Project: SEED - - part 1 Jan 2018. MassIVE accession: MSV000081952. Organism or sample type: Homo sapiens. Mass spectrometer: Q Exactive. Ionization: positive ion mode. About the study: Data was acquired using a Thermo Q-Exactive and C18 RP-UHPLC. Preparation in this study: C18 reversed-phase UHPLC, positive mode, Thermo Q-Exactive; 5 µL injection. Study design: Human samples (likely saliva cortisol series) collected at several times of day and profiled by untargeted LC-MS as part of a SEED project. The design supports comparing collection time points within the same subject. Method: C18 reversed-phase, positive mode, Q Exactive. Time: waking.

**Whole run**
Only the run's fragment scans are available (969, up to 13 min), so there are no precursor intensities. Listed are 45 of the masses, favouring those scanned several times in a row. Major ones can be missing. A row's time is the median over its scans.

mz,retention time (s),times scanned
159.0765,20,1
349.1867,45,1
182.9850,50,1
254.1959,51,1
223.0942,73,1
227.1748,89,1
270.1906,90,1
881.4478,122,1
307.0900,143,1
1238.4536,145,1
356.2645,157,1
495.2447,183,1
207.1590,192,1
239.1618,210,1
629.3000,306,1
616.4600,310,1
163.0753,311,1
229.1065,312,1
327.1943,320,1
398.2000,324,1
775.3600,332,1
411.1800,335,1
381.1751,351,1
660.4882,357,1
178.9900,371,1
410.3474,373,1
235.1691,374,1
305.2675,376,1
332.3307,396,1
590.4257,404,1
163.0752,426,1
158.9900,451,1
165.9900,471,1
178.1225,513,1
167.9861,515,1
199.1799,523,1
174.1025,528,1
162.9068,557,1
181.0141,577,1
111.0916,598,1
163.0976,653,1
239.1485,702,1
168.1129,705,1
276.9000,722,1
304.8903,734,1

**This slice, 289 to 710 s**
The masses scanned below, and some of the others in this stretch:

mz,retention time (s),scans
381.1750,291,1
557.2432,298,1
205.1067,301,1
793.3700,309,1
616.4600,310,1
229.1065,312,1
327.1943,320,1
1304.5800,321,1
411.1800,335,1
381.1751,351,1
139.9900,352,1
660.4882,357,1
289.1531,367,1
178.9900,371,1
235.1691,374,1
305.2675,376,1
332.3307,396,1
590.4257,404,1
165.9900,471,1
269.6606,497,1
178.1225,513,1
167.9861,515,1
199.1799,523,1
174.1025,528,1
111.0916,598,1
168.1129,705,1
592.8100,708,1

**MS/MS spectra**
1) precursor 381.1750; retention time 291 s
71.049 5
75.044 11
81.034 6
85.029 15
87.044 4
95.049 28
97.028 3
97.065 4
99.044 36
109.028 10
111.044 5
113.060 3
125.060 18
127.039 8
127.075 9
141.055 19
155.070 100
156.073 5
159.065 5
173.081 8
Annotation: The ion is C16H29O10+.
Peak assignments:
  173.081 C8H13O4+
  159.065 C7H11O4+
  155.070 C8H11O3+
  141.055 C7H9O3+
  127.075 C7H11O2+
  127.039 C6H7O3+
  125.060 C7H9O2+
  111.044 C6H7O2+
  109.028 C6H5O2+
  99.044 C5H7O2+
  95.049 C6H7O+
  87.044 C4H7O2+
  85.029 C4H5O2+
  81.034 C5H5O+
  75.044 C3H7O2+
  71.049 C4H7O+

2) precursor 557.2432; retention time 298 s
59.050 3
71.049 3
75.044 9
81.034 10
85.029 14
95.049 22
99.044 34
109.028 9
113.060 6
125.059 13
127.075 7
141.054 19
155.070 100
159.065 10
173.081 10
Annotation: The ion is C23H41O15+.
Peak assignments:
  173.081 C8H13O4+
  159.065 C7H11O4+
  155.070 C8H11O3+
  141.054 C7H9O3+
  127.075 C7H11O2+
  125.059 C7H9O2+
  113.060 C6H9O2+
  109.028 C6H5O2+
  99.044 C5H7O2+
  95.049 C6H7O+
  85.029 C4H5O2+
  81.034 C5H5O+
  75.044 C3H7O2+

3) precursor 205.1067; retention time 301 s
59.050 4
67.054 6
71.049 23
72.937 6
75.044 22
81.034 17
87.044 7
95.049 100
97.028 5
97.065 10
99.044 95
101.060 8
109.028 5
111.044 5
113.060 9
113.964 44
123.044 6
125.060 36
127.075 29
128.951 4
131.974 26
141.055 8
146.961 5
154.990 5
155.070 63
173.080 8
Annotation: The ion is C9H17O5+.
Peak assignments:
  173.080 C8H13O4+
  155.070 C8H11O3+
  141.055 C7H9O3+
  127.075 C7H11O2+
  125.060 C7H9O2+
  123.044 C7H7O2+
  113.060 C6H9O2+
  111.044 C6H7O2+
  109.028 C6H5O2+
  101.060 C5H9O2+
  99.044 C5H7O2+
  97.065 C6H9O+
  97.028 C5H5O2+
  95.049 C6H7O+
  87.044 C4H7O2+
  81.034 C5H5O+
  75.044 C3H7O2+
  71.049 C4H7O+
  67.054 C5H7+
  59.050 C3H7O+

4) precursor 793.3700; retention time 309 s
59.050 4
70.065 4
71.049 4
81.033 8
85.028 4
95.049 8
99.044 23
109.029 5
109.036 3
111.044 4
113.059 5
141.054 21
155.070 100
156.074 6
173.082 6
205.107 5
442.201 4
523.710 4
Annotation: Low-mass fragments fit 155.070 C8H11O3+, 141.054 C7H9O3+, 109.029 C6H5O2+, 99.044 C5H7O2+, 95.049 C6H7O+, 81.033 C5H5O+. No confident formula. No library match.

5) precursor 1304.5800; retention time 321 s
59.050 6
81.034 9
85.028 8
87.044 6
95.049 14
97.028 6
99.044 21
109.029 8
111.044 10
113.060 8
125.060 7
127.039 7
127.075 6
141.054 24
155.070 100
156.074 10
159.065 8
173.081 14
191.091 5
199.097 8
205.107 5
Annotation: Low-mass fragments fit 155.070 C8H11O3+, 141.054 C7H9O3+, 127.075 C7H11O2+, 127.039 C6H7O3+, 125.060 C7H9O2+, 113.060 C6H9O2+, 111.044 C6H7O2+, 109.029 C6H5O2+, 99.044 C5H7O2+, 97.028 C5H5O2+, 95.049 C6H7O+, 87.044 C4H7O2+, 85.028 C4H5O2+, 81.034 C5H5O+, 59.050 C3H7O+. No confident formula. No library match.

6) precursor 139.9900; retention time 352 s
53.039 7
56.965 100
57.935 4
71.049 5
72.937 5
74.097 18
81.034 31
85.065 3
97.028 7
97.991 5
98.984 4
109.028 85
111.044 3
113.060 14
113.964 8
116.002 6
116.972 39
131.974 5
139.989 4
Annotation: No confident formula. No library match.

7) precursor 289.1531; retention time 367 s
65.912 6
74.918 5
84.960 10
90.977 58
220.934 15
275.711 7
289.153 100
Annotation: Likely inorganic or metal-containing ion.

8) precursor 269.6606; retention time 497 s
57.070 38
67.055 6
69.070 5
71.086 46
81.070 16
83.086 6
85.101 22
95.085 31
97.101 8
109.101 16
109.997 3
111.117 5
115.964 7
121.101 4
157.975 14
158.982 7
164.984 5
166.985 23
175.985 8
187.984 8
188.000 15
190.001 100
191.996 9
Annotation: Low-mass fragments fit 69.070 C5H9+, 67.055 C5H7+, 57.070 C4H9+. No confident formula. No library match.

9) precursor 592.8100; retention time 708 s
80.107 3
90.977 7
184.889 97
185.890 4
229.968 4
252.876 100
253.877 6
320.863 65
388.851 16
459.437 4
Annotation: Likely inorganic or metal-containing ion.

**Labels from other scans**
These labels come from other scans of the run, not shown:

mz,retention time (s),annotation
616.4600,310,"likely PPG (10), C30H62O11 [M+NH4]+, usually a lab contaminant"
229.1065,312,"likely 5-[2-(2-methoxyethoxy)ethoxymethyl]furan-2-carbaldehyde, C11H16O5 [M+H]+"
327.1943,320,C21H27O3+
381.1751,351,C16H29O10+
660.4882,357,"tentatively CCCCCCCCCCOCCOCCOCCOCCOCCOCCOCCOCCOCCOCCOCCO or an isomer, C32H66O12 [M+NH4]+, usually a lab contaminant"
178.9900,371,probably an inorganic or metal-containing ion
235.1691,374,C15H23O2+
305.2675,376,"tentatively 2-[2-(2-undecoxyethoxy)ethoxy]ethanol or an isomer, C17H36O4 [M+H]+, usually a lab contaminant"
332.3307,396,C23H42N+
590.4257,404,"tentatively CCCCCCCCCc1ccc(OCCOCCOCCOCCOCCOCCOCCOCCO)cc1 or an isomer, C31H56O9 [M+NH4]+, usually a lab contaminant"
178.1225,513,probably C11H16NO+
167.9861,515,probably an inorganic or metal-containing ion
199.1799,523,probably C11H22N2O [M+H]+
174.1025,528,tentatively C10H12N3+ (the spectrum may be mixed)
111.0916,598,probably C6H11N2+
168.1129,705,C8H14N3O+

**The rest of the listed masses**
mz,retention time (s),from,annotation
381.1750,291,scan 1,C16H29O10+
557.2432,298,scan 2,C23H41O15+
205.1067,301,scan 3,C9H17O5+
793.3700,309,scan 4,unassigned
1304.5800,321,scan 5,unassigned
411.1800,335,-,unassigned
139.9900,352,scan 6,unassigned
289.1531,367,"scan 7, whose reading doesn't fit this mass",unassigned
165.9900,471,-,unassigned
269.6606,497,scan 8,unassigned
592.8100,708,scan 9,probably an inorganic or metal-containing ion